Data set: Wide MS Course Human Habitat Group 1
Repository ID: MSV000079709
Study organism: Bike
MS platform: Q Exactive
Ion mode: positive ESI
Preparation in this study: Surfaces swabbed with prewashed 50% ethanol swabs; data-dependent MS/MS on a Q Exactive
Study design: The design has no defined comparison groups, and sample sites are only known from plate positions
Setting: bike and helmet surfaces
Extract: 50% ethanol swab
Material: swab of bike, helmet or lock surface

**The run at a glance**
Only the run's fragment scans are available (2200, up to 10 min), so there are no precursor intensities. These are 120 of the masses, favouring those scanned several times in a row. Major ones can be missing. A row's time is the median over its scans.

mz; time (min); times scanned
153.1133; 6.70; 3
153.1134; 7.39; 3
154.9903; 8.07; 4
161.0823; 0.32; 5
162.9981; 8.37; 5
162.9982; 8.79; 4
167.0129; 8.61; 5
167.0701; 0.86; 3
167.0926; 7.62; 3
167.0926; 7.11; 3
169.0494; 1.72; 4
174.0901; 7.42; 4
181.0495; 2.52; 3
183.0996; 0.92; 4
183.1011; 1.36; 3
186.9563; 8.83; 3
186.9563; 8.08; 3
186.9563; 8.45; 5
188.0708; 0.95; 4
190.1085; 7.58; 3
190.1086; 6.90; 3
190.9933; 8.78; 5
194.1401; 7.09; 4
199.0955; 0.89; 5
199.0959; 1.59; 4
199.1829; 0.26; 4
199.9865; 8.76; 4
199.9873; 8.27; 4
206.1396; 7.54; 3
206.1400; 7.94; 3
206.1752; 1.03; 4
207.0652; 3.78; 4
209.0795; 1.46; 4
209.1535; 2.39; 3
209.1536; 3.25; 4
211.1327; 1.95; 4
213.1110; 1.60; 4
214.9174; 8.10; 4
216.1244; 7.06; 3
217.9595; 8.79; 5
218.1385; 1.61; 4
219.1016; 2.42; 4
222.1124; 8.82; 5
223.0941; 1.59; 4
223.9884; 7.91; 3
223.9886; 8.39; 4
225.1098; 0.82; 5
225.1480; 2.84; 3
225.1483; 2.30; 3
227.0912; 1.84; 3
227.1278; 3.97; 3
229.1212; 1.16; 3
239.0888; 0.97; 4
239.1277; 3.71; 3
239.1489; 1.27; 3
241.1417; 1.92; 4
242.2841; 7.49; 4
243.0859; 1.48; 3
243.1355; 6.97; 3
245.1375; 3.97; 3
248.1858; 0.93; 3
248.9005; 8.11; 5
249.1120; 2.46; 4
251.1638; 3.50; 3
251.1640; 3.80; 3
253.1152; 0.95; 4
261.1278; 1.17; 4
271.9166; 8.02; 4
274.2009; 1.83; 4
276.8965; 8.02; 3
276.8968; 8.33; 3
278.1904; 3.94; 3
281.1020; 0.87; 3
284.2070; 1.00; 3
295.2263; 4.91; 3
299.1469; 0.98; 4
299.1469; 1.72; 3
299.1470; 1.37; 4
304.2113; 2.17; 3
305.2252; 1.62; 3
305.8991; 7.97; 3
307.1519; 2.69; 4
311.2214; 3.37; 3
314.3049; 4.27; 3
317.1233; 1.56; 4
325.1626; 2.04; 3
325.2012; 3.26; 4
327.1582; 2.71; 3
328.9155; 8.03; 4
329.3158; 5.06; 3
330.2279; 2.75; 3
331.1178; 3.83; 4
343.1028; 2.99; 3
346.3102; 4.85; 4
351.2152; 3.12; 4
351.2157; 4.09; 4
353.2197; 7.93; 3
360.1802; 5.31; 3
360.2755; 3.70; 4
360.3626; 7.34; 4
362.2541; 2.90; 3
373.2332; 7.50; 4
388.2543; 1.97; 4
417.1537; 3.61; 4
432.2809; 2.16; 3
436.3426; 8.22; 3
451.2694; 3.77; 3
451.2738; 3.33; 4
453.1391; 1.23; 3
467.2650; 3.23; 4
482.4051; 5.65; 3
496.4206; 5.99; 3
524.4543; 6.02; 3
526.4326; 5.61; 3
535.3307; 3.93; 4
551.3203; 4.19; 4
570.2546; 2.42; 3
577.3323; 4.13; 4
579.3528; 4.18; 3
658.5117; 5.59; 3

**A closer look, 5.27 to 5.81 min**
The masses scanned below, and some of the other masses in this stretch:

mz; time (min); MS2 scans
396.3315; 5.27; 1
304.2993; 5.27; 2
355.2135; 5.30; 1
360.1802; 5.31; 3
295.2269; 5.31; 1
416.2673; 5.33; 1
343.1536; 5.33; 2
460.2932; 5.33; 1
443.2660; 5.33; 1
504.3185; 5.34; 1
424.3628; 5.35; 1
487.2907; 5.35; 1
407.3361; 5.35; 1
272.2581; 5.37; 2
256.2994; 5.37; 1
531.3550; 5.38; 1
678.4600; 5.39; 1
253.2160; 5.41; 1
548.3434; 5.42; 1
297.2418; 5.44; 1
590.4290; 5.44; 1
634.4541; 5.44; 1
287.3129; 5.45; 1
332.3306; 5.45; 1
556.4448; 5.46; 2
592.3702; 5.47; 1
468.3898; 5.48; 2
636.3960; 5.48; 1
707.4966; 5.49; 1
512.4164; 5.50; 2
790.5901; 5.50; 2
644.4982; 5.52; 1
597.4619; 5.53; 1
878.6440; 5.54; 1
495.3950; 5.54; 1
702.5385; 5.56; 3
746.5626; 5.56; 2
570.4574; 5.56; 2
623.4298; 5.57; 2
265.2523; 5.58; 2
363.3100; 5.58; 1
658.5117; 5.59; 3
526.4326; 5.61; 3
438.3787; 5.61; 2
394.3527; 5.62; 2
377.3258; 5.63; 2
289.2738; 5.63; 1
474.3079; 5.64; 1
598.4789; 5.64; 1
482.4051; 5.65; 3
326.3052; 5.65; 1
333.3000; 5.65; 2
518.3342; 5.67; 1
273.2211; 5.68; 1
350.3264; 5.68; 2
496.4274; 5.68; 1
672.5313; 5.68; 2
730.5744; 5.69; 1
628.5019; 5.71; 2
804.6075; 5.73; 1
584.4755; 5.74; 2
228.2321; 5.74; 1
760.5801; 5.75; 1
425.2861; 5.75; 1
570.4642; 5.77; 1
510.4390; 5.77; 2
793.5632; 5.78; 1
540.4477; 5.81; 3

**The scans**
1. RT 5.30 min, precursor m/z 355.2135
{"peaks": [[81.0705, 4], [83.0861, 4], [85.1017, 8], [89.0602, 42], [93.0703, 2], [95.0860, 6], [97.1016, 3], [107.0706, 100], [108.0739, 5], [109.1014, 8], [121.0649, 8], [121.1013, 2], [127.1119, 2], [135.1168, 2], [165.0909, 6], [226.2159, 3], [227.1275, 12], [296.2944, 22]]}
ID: [M+H]+ of C16H34O6S; a weak lead is 2-(2-dodecoxyethoxy)ethyl hydrogen sulfate, CCCCCCCCCCCCOCCOCCOS(=O)(=O)O or something close to it.
Annotated peaks:
- m/z 81.0705 C6H9+
- m/z 85.1017 C6H13+
- m/z 89.0602 C4H9O2+
- m/z 95.0860 C7H11+
- m/z 107.0706 C4H11O3+
- m/z 109.1014 C8H13+
- m/z 121.0649 C8H9O+
- m/z 165.0909 C10H13O2+

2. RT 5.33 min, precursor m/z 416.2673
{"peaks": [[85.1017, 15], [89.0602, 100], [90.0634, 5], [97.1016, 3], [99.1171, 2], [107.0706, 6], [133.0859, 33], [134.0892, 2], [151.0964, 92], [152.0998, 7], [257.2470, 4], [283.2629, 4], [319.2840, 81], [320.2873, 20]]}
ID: [M+NH4]+ of C18H38O7S; probably 2-[2-(2-dodecoxyethoxy)ethoxy]ethyl hydrogen sulfate, CCCCCCCCCCCCOCCOCCOCCOS(=O)(=O)O or a near isomer.
Annotated peaks:
- m/z 85.1017 C6H13+
- m/z 89.0602 C4H9O2+
- m/z 107.0706 C4H11O3+
- m/z 133.0859 C6H13O3+
- m/z 151.0964 C6H15O4+
- m/z 319.2840 C18H39O4+ loss of H3NO3S

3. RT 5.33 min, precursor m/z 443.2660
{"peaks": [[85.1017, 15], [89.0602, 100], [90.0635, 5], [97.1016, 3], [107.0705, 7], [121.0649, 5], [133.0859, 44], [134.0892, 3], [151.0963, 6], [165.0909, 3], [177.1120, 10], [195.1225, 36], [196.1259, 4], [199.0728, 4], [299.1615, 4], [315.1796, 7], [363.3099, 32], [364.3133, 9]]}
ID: [M+H]+ of C20H42O8S; probably CCCCCCCCCCCCOCCOCCOCCOCCOS(=O)(=O)O or a near isomer.
Annotated peaks:
- m/z 85.1017 C6H13+
- m/z 89.0602 C4H9O2+
- m/z 107.0705 C4H11O3+
- m/z 121.0649 C8H9O+
- m/z 133.0859 C6H13O3+
- m/z 151.0963 C6H15O4+
- m/z 177.1120 C8H17O4+
- m/z 195.1225 C8H19O5+
- m/z 363.3099 C20H43O5+ loss of SO3

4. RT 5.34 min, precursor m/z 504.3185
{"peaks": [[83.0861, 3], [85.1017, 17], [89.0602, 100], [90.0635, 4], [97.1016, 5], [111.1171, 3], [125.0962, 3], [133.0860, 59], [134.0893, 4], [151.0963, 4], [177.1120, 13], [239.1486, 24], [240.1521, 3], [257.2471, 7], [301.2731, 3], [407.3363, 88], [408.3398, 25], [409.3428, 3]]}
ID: [M+NH4]+ of C22H46O9S; probably C12-alkyl-5-ethoxy-sulfate, CCCCCCCCCCCCOCCOCCOCCOCCOCCOS(=O)(=O)O or a near isomer. Class: Organic sulfuric acids and derivatives.
Annotated peaks:
- m/z 85.1017 C6H13+
- m/z 89.0602 C4H9O2+
- m/z 97.1016 C7H13+
- m/z 133.0860 C6H13O3+
- m/z 151.0963 C6H15O4+
- m/z 177.1120 C8H17O4+
- m/z 239.1486 C10H23O6+
- m/z 257.2471 C16H33O2+
- m/z 407.3363 C22H47O6+ loss of H3NO3S

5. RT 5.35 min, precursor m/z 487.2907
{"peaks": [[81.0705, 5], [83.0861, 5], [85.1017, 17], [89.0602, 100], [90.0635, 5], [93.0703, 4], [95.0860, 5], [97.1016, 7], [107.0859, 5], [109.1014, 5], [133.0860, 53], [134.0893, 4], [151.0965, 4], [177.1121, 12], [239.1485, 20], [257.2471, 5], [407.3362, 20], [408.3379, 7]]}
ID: Comes out with scan 4, and together they fit one molecule, C22H46O9S, as [M+NH4]+ there and [M+H]+ here. [M+H]+ of C22H46O9S; a weak lead is C12-alkyl-5-ethoxy-sulfate, CCCCCCCCCCCCOCCOCCOCCOCCOCCOS(=O)(=O)O or something close to it.
Annotated peaks:
- m/z 81.0705 C6H9+
- m/z 83.0861 C6H11+
- m/z 85.1017 C6H13+
- m/z 89.0602 C4H9O2+
- m/z 93.0703 C7H9+
- m/z 95.0860 C7H11+
- m/z 97.1016 C7H13+
- m/z 107.0859 C8H11+
- m/z 109.1014 C8H13+
- m/z 133.0860 C6H13O3+
- m/z 177.1121 C8H17O4+
- m/z 239.1485 C10H23O6+
- m/z 257.2471 C16H33O2+
- m/z 407.3362 C22H47O6+ loss of SO3

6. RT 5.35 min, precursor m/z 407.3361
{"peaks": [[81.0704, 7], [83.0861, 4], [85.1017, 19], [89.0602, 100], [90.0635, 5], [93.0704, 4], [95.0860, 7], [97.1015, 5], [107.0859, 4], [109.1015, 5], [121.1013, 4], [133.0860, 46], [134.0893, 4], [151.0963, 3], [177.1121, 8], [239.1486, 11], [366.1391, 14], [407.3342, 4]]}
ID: [M+H]+ of C22H46O6; probably Laureth-5, CCCCCCCCCCCCOCCOCCOCCOCCOCCO or a near isomer.
Annotated peaks:
- m/z 81.0704 C6H9+
- m/z 85.1017 C6H13+
- m/z 93.0704 C7H9+
- m/z 95.0860 C7H11+
- m/z 97.1015 C7H13+
- m/z 109.1015 C8H13+
- m/z 239.1486 C10H23O6+
- m/z 407.3342 C22H47O6+ precursor

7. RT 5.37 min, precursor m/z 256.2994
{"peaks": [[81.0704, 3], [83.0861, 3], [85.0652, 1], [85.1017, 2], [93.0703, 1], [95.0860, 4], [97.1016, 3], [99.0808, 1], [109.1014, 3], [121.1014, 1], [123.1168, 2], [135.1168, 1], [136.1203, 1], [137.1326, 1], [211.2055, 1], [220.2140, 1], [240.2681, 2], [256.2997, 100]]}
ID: Composition C17H38N+; not identified further.

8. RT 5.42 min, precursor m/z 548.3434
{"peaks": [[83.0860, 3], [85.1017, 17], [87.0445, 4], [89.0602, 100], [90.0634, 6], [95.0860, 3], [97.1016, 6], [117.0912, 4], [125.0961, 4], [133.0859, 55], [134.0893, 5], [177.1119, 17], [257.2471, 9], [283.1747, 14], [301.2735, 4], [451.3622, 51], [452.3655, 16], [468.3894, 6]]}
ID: [M+NH4]+ of C24H50O10S; a weak lead is CCCCCCCCCCCCOCCOCCOCCOCCOCCOCCOS(=O)(=O)O or something close to it.
Annotated peaks:
- m/z 85.1017 C6H13+
- m/z 89.0602 C4H9O2+
- m/z 97.1016 C7H13+
- m/z 133.0859 C6H13O3+
- m/z 177.1119 C8H17O4+
- m/z 257.2471 C16H33O2+
- m/z 283.1747 C12H27O7+
- m/z 451.3622 C24H51O7+ loss of H3NO3S

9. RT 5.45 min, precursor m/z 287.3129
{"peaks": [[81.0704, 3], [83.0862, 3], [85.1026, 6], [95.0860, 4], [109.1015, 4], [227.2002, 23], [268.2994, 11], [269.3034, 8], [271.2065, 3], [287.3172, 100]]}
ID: Precursor loses H2O to 269.3034. Fragments with one fitting formula: 83.0862 C6H11+, 81.0704 C6H9+.

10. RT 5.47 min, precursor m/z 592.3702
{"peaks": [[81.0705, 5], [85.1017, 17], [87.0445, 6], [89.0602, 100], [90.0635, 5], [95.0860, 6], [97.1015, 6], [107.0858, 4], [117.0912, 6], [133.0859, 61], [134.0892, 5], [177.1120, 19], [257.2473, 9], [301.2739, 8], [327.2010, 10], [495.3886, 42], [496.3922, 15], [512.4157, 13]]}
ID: [M+NH4]+ of C26H54O11S; a weak lead is CCCCCCCCCCCCOCCOCCOCCOCCOCCOCCOCCOS(=O)(=O)O or something close to it.
Annotated peaks:
- m/z 81.0705 C6H9+
- m/z 85.1017 C6H13+
- m/z 87.0445 C4H7O2+
- m/z 89.0602 C4H9O2+
- m/z 95.0860 C7H11+
- m/z 97.1015 C7H13+
- m/z 107.0858 C8H11+
- m/z 117.0912 C6H13O2+
- m/z 133.0859 C6H13O3+
- m/z 177.1120 C8H17O4+
- m/z 257.2473 C16H33O2+
- m/z 301.2739 C18H37O3+
- m/z 327.2010 C14H31O8+
- m/z 495.3886 C26H55O8+ loss of H3NO3S

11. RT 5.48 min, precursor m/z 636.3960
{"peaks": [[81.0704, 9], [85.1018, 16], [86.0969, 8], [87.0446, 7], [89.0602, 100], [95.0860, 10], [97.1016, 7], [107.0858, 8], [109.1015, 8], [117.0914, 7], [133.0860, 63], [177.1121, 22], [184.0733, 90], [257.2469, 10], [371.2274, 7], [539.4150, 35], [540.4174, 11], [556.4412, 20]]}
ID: Precursor loses SO3 to 556.4412. Fragments with one fitting formula: 133.0860 C6H13O3+, 117.0914 C6H13O2+, 109.1015 C8H13+, 107.0858 C8H11+, 97.1016 C7H13+, 95.0860 C7H11+, 89.0602 C4H9O2+, 87.0446 C4H7O2+, 86.0969 C5H12N+, 85.1018 C6H13+, 81.0704 C6H9+. Often a marker: 133.0860 (polyethylene glycol unit), 89.0602 (polyethylene glycol unit); isomers are possible.

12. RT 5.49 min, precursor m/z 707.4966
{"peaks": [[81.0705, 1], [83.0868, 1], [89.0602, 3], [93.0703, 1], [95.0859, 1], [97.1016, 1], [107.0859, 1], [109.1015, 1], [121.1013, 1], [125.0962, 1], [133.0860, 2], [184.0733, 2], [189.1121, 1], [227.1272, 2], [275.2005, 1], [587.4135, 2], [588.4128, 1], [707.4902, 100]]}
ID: Fragments with one fitting formula: 133.0860 C6H13O3+, 109.1015 C8H13+, 107.0859 C8H11+, 97.1016 C7H13+, 95.0859 C7H11+, 93.0703 C7H9+, 89.0602 C4H9O2+, 81.0705 C6H9+. Often a marker: 133.0860 (polyethylene glycol unit), 89.0602 (polyethylene glycol unit); isomers are possible. Tentative formulas, best first: C36H72N2O9P+, score 0.13.

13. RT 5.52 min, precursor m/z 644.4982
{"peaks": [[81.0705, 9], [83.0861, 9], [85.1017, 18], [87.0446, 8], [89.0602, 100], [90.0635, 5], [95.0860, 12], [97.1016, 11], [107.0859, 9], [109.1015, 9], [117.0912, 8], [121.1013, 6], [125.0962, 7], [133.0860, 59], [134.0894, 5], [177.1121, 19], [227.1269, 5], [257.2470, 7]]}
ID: [M+NH4]+ of C32H66O11; a weak lead is CCCCCCCCCCCCOCCOCCOCCOCCOCCOCCOCCOCCOCCOCCO or something close to it.
Annotated peaks:
- m/z 81.0705 C6H9+
- m/z 83.0861 C6H11+
- m/z 85.1017 C6H13+
- m/z 87.0446 C4H7O2+
- m/z 89.0602 C4H9O2+
- m/z 95.0860 C7H11+
- m/z 97.1016 C7H13+
- m/z 107.0859 C8H11+
- m/z 109.1015 C8H13+
- m/z 117.0912 C6H13O2+
- m/z 133.0860 C6H13O3+
- m/z 177.1121 C8H17O4+
- m/z 227.1269 C12H19O4+
- m/z 257.2470 C16H33O2+

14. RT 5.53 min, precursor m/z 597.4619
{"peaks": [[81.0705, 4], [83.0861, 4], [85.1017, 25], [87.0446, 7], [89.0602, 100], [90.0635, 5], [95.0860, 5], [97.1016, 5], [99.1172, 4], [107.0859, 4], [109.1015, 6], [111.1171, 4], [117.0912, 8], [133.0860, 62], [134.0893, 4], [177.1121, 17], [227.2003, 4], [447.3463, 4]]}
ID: Fragments with one fitting formula: 133.0860 C6H13O3+, 117.0912 C6H13O2+, 109.1015 C8H13+, 89.0602 C4H9O2+, 87.0446 C4H7O2+, 85.1017 C6H13+. Often a marker: 133.0860 (polyethylene glycol unit), 89.0602 (polyethylene glycol unit); isomers are possible.

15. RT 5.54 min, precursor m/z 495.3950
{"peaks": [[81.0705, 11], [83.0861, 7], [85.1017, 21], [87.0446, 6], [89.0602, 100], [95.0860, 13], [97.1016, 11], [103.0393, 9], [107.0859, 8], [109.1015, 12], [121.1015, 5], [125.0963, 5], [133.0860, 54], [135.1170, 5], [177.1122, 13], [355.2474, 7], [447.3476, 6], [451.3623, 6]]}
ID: Fragments with one fitting formula: 135.1170 C10H15+, 133.0860 C6H13O3+, 109.1015 C8H13+, 107.0859 C8H11+, 103.0393 C4H7O3+, 97.1016 C7H13+, 95.0860 C7H11+, 89.0602 C4H9O2+, 87.0446 C4H7O2+, 85.1017 C6H13+, 83.0861 C6H11+, 81.0705 C6H9+. Often a marker: 133.0860 (polyethylene glycol unit), 89.0602 (polyethylene glycol unit); isomers are possible.

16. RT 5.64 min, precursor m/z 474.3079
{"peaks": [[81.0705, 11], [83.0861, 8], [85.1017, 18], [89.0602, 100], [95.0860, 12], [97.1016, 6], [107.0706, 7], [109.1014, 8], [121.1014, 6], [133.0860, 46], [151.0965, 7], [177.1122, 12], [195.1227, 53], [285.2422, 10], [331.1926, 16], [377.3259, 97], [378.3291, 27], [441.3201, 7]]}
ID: [M+NH4]+ of C21H44O8S; a weak lead is CCCCCCCCCCCCCOCCOCCOCCOCCOS(=O)(=O)O or something close to it.
Annotated peaks:
- m/z 81.0705 C6H9+
- m/z 83.0861 C6H11+
- m/z 85.1017 C6H13+
- m/z 89.0602 C4H9O2+
- m/z 95.0860 C7H11+
- m/z 97.1016 C7H13+
- m/z 107.0706 C4H11O3+
- m/z 109.1014 C8H13+
- m/z 133.0860 C6H13O3+
- m/z 151.0965 C6H15O4+
- m/z 177.1122 C8H17O4+
- m/z 195.1227 C8H19O5+
- m/z 377.3259 C21H45O5+ loss of H3NO3S

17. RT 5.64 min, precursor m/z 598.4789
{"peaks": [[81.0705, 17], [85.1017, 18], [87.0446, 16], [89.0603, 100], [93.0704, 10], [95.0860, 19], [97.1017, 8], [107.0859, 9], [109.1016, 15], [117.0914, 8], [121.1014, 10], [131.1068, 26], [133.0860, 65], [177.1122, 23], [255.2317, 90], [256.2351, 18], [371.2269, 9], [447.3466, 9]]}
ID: Fragments with one fitting formula: 133.0860 C6H13O3+, 131.1068 C7H15O2+, 117.0914 C6H13O2+, 109.1016 C8H13+, 107.0859 C8H11+, 97.1017 C7H13+, 95.0860 C7H11+, 93.0704 C7H9+, 89.0603 C4H9O2+, 87.0446 C4H7O2+, 85.1017 C6H13+, 81.0705 C6H9+. Often a marker: 133.0860 (polyethylene glycol unit), 89.0603 (polyethylene glycol unit); isomers are possible.

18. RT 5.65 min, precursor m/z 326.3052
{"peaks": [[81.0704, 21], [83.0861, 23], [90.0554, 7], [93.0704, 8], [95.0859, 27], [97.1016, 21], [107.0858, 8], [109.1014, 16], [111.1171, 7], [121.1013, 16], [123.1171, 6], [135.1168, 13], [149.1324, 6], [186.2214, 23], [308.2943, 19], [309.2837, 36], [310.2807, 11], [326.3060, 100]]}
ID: Composition C20H40NO2+; not identified further.
Annotated peaks:
- m/z 81.0704 C6H9+
- m/z 83.0861 C6H11+
- m/z 90.0554 C3H8NO2+
- m/z 93.0704 C7H9+
- m/z 95.0859 C7H11+
- m/z 97.1016 C7H13+
- m/z 107.0858 C8H11+
- m/z 109.1014 C8H13+
- m/z 111.1171 C8H15+
- m/z 123.1171 C9H15+
- m/z 135.1168 C10H15+
- m/z 149.1324 C11H17+
- m/z 186.2214 C12H28N+
- m/z 308.2943 C20H38NO+ loss of H2O
- m/z 326.3060 C20H40NO2+ precursor

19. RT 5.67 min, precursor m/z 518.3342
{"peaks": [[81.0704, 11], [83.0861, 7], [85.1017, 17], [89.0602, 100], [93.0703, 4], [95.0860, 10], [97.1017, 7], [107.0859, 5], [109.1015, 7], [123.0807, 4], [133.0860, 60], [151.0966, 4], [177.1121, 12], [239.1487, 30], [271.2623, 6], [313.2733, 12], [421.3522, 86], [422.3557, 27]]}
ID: [M+NH4]+ of C23H48O9S; a weak lead is CCCCCCCCCCCCCOCCOCCOCCOCCOCCOS(=O)(=O)O or something close to it.
Annotated peaks:
- m/z 81.0704 C6H9+
- m/z 83.0861 C6H11+
- m/z 85.1017 C6H13+
- m/z 89.0602 C4H9O2+
- m/z 93.0703 C7H9+
- m/z 95.0860 C7H11+
- m/z 97.1017 C7H13+
- m/z 107.0859 C8H11+
- m/z 109.1015 C8H13+
- m/z 133.0860 C6H13O3+
- m/z 151.0966 C6H15O4+
- m/z 177.1121 C8H17O4+
- m/z 239.1487 C10H23O6+
- m/z 271.2623 C17H35O2+
- m/z 421.3522 C23H49O6+ loss of H3NO3S

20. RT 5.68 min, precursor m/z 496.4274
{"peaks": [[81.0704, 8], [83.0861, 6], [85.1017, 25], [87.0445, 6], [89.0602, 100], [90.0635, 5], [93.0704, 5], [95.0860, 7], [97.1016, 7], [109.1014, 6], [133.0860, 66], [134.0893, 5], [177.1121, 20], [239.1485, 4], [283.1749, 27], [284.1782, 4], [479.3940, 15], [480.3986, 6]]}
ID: Fragments with one fitting formula: 133.0860 C6H13O3+, 109.1014 C8H13+, 97.1016 C7H13+, 95.0860 C7H11+, 89.0602 C4H9O2+, 87.0445 C4H7O2+, 85.1017 C6H13+, 83.0861 C6H11+, 81.0704 C6H9+. Often a marker: 133.0860 (polyethylene glycol unit), 89.0602 (polyethylene glycol unit); isomers are possible.

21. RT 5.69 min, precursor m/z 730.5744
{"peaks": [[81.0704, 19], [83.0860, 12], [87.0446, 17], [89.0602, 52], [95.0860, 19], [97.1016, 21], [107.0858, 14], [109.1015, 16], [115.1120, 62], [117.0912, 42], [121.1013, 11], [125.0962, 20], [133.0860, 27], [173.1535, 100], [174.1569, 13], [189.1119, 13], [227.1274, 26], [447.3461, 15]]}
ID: Fragments with one fitting formula: 133.0860 C6H13O3+, 117.0912 C6H13O2+, 115.1120 C7H15O+, 109.1015 C8H13+, 107.0858 C8H11+, 97.1016 C7H13+, 95.0860 C7H11+, 89.0602 C4H9O2+, 87.0446 C4H7O2+, 83.0860 C6H11+, 81.0704 C6H9+. Often a marker: 133.0860 (polyethylene glycol unit), 89.0602 (polyethylene glycol unit); isomers are possible.

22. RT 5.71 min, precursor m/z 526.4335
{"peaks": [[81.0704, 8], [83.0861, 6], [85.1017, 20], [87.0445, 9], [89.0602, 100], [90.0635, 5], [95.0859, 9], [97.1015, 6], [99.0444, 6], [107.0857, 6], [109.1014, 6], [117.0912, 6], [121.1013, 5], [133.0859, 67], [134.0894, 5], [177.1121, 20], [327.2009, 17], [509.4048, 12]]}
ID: C27H60NO8+; most likely C27H56O8 as [M+NH4]+. No structure assigned.
Annotated peaks:
- m/z 81.0704 C6H9+
- m/z 83.0861 C6H11+
- m/z 85.1017 C6H13+
- m/z 87.0445 C4H7O2+
- m/z 95.0859 C7H11+
- m/z 97.1015 C7H13+
- m/z 99.0444 C5H7O2+
- m/z 107.0857 C8H11+
- m/z 109.1014 C8H13+
- m/z 117.0912 C6H13O2+
- m/z 327.2009 C14H31O8+
- m/z 509.4048 C27H57O8+ loss of NH3

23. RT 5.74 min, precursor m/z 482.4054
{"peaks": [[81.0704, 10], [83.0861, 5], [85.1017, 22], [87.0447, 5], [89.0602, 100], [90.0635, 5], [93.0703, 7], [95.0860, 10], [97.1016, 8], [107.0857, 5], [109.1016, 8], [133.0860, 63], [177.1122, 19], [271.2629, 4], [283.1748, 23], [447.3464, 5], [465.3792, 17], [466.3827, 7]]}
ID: C25H56NO7+; most likely C25H52O7 as [M+NH4]+. No structure assigned.
Annotated peaks:
- m/z 81.0704 C6H9+
- m/z 83.0861 C6H11+
- m/z 85.1017 C6H13+
- m/z 87.0447 C4H7O2+
- m/z 93.0703 C7H9+
- m/z 95.0860 C7H11+
- m/z 97.1016 C7H13+
- m/z 107.0857 C8H11+
- m/z 109.1016 C8H13+
- m/z 283.1748 C12H27O7+
- m/z 465.3792 C25H53O7+ loss of NH3

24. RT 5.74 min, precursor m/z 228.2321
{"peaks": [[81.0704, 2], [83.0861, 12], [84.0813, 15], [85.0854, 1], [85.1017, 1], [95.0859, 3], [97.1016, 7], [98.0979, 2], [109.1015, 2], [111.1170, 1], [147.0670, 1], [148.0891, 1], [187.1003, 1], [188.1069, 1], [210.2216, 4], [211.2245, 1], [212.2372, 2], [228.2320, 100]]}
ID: C14H30NO+; most likely C14H29NO as [M+H]+. No structure assigned.
Annotated peaks:
- m/z 81.0704 C6H9+
- m/z 83.0861 C6H11+
- m/z 84.0813 C5H10N+
- m/z 85.1017 C6H13+
- m/z 95.0859 C7H11+
- m/z 97.1016 C7H13+
- m/z 109.1015 C8H13+
- m/z 111.1170 C8H15+
- m/z 210.2216 C14H28N+ loss of H2O
- m/z 228.2320 C14H30NO+ precursor
Chance of each structure for C14H29NO [M+H]+:
- N-tetradecylidenehydroxylamine, CCCCCCCCCCCCCC=NO 0.19
- none of these 0.81

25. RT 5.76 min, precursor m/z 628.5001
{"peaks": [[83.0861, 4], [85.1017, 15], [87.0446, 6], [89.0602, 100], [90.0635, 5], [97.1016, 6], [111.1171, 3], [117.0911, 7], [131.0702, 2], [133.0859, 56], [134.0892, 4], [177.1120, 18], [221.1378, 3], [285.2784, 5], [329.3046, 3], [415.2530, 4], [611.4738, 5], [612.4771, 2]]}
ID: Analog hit: Polidocanol | CCCCCCCCCCCCOCCOCCOCCOCCOCCOCCOCCOCCOCCO | [M+NH4]+ | delta +28.0313 | +C2H4. Formula C32H66O10, [M+NH4]+. Suggests C2H4 more (chain two carbons longer, or two methyls). The formula is firmer than the structure.
Annotated peaks:
- m/z 83.0861 C6H11+
- m/z 85.1017 C6H13+
- m/z 87.0446 C4H7O2+
- m/z 89.0602 C4H9O2+
- m/z 97.1016 C7H13+
- m/z 111.1171 C8H15+
- m/z 117.0911 C6H13O2+
- m/z 131.0702 C6H11O3+
- m/z 133.0859 C6H13O3+
- m/z 177.1120 C8H17O4+
- m/z 221.1378 C10H21O5+
- m/z 285.2784 C18H37O2+
- m/z 329.3046 C20H41O3+
- m/z 415.2530 C18H39O10+
- m/z 611.4738 C32H67O10+ loss of NH3

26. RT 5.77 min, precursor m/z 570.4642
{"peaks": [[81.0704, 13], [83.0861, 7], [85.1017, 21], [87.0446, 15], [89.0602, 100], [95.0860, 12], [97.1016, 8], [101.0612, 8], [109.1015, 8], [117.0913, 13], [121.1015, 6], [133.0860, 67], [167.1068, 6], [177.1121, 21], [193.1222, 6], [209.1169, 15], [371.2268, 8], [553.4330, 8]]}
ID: Fragments with one fitting formula: 133.0860 C6H13O3+, 117.0913 C6H13O2+, 109.1015 C8H13+, 97.1016 C7H13+, 95.0860 C7H11+, 89.0602 C4H9O2+, 87.0446 C4H7O2+, 85.1017 C6H13+, 83.0861 C6H11+, 81.0704 C6H9+. Often a marker: 133.0860 (polyethylene glycol unit), 89.0602 (polyethylene glycol unit); isomers are possible.

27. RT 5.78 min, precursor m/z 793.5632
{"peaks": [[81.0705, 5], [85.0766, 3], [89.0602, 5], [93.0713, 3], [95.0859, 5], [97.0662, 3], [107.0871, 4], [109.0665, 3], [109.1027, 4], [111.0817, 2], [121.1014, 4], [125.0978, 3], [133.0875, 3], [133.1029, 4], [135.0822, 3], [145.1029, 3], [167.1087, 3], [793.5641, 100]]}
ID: Tentative composition C40H82NaO13+. Another ion of the same compound would help confirm this.

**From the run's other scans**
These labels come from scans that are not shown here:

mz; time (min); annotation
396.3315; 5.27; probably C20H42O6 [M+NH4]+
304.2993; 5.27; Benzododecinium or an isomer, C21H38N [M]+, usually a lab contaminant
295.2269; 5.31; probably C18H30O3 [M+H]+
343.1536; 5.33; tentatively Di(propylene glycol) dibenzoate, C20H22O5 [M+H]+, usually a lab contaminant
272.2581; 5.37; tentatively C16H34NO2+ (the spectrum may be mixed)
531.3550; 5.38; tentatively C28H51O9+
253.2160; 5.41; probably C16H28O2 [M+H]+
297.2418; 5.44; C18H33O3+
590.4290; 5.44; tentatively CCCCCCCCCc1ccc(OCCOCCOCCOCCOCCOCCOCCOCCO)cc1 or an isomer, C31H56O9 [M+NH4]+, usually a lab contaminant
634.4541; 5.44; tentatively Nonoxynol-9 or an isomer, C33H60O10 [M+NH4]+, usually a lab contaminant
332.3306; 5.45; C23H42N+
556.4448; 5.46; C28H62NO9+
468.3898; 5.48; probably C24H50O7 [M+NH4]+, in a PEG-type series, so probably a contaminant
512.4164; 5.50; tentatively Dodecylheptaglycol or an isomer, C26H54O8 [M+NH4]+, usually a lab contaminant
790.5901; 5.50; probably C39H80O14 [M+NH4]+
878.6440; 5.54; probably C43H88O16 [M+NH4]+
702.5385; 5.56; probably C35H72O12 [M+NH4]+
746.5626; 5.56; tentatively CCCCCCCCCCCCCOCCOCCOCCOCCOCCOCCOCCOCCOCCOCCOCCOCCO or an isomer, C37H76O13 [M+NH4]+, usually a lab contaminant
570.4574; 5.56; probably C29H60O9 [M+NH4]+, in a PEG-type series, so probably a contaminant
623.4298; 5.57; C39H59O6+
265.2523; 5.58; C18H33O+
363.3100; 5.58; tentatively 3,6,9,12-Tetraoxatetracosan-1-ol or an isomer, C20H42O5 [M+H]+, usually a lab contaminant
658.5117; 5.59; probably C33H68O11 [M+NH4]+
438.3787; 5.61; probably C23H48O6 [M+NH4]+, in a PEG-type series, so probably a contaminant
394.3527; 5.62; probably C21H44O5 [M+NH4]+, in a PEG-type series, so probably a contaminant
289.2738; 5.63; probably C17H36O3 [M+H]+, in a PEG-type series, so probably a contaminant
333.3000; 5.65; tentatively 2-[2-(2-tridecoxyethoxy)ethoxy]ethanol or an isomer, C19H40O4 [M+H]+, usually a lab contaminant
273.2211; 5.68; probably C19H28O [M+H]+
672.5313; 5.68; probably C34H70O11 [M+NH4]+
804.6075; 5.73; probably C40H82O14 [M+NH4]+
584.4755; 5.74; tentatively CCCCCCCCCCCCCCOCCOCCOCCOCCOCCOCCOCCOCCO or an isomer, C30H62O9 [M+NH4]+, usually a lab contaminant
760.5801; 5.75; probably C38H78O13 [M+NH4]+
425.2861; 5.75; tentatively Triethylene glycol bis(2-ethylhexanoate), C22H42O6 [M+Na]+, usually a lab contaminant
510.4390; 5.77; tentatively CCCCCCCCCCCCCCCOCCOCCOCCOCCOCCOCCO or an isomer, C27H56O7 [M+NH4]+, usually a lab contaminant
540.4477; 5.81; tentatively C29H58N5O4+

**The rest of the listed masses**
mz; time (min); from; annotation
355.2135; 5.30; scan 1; tentatively 2-(2-dodecoxyethoxy)ethyl hydrogen sulfate or an isomer, C16H34O6S [M+H]+, usually a lab contaminant
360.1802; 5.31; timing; probably [M+NH4]+ of the molecule that gives 343.1536 (tentatively Di(propylene glycol) dibenzoate), usually a lab contaminant
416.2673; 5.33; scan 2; likely 2-[2-(2-dodecoxyethoxy)ethoxy]ethyl hydrogen sulfate or an isomer, C18H38O7S [M+NH4]+, usually a lab contaminant
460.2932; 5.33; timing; probably [M+NH4]+ of the molecule that gives 443.2660 (likely CCCCCCCCCCCCOCCOCCOCCOCCOS(=O)(=O)O or an isomer), usually a lab contaminant
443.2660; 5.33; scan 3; likely CCCCCCCCCCCCOCCOCCOCCOCCOS(=O)(=O)O or an isomer, C20H42O8S [M+H]+, usually a lab contaminant
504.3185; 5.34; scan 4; likely C12-alkyl-5-ethoxy-sulfate or an isomer, C22H46O9S [M+NH4]+, usually a lab contaminant
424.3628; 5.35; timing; probably [M+NH4]+ of the molecule that gives 407.3361 (likely Laureth-5 or an isomer), usually a lab contaminant
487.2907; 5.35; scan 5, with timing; probably [M+H]+ of the molecule that gives 504.3185 (likely C12-alkyl-5-ethoxy-sulfate or an isomer), usually a lab contaminant
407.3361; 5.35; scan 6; likely Laureth-5 or an isomer, C22H46O6 [M+H]+, usually a lab contaminant
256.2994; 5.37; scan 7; probably C17H38N+
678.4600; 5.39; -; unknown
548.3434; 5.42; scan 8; tentatively CCCCCCCCCCCCOCCOCCOCCOCCOCCOCCOS(=O)(=O)O or an isomer, C24H50O10S [M+NH4]+, usually a lab contaminant
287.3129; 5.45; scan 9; unknown
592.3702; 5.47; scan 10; tentatively CCCCCCCCCCCCOCCOCCOCCOCCOCCOCCOCCOS(=O)(=O)O or an isomer, C26H54O11S [M+NH4]+, usually a lab contaminant
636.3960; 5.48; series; likely a PEG-type polymer or detergent, in a series with steps of C2H4O
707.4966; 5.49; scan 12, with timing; probably [M+Na]+ of the molecule that gives 702.5385 (C35H72O12)
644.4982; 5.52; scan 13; tentatively CCCCCCCCCCCCOCCOCCOCCOCCOCCOCCOCCOCCOCCOCCO or an isomer, C32H66O11 [M+NH4]+, usually a lab contaminant
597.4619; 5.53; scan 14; unknown
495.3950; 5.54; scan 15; unknown
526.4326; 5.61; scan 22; probably C27H56O8 [M+NH4]+, in a PEG-type series, so probably a contaminant
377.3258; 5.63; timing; probably [M+H]+ of the molecule that gives 394.3527 (C21H44O5), in a PEG-type series, so probably a contaminant
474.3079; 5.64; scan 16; tentatively CCCCCCCCCCCCCOCCOCCOCCOCCOS(=O)(=O)O or an isomer, C21H44O8S [M+NH4]+, usually a lab contaminant
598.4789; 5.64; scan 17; unknown
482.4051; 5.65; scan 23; probably C25H52O7 [M+NH4]+, in a PEG-type series, so probably a contaminant
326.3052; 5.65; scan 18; C20H40NO2+
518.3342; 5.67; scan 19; tentatively CCCCCCCCCCCCCOCCOCCOCCOCCOCCOS(=O)(=O)O or an isomer, C23H48O9S [M+NH4]+, usually a lab contaminant
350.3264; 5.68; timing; probably [M+NH4]+ of the molecule that gives 333.3000 (tentatively 2-[2-(2-tridecoxyethoxy)ethoxy]ethanol or an isomer), usually a lab contaminant
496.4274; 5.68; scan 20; unknown
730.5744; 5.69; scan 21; unknown
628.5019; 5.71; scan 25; probably C32H66O10 [M+NH4]+, in a PEG-type series, so probably a contaminant
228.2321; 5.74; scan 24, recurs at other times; probably C14H29NO [M+H]+ (perhaps background, or a peak's tail)
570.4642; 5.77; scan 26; unknown
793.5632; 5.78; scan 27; tentatively C40H82NaO13+

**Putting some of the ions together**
- At 5.33 min, 2 masses probably come from one molecule, tentatively Di(propylene glycol) dibenzoate (C20H22O5), usually a lab contaminant: 343.1536 [M+H]+ and 360.1802 [M+NH4]+.
- At 5.33 min, 2 masses probably come from one molecule, likely CCCCCCCCCCCCOCCOCCOCCOCCOS(=O)(=O)O or an isomer (C20H42O8S), usually a lab contaminant: 443.2660 [M+H]+ and 460.2932 [M+NH4]+.
- At 5.34 min, 2 masses probably come from one molecule, likely C12-alkyl-5-ethoxy-sulfate or an isomer (C22H46O9S), usually a lab contaminant: 504.3185 [M+NH4]+ and 487.2907 [M+H]+.
- At 5.35 min, 2 masses probably come from one molecule, likely Laureth-5 or an isomer (C22H46O6), usually a lab contaminant: 407.3361 [M+H]+ and 424.3628 [M+NH4]+.
- At 5.56 min, 2 masses probably come from one molecule, C35H72O12: 702.5385 [M+NH4]+ and 707.4966 [M+Na]+.
- At 5.62 min, 2 masses probably come from one molecule, C21H44O5, in a PEG-type series, so probably a contaminant: 394.3527 [M+NH4]+ and 377.3258 [M+H]+.
- At 5.65 min, 2 masses probably come from one molecule, tentatively 2-[2-(2-tridecoxyethoxy)ethoxy]ethanol or an isomer (C19H40O4), usually a lab contaminant: 333.3000 [M+H]+ and 350.3264 [M+NH4]+.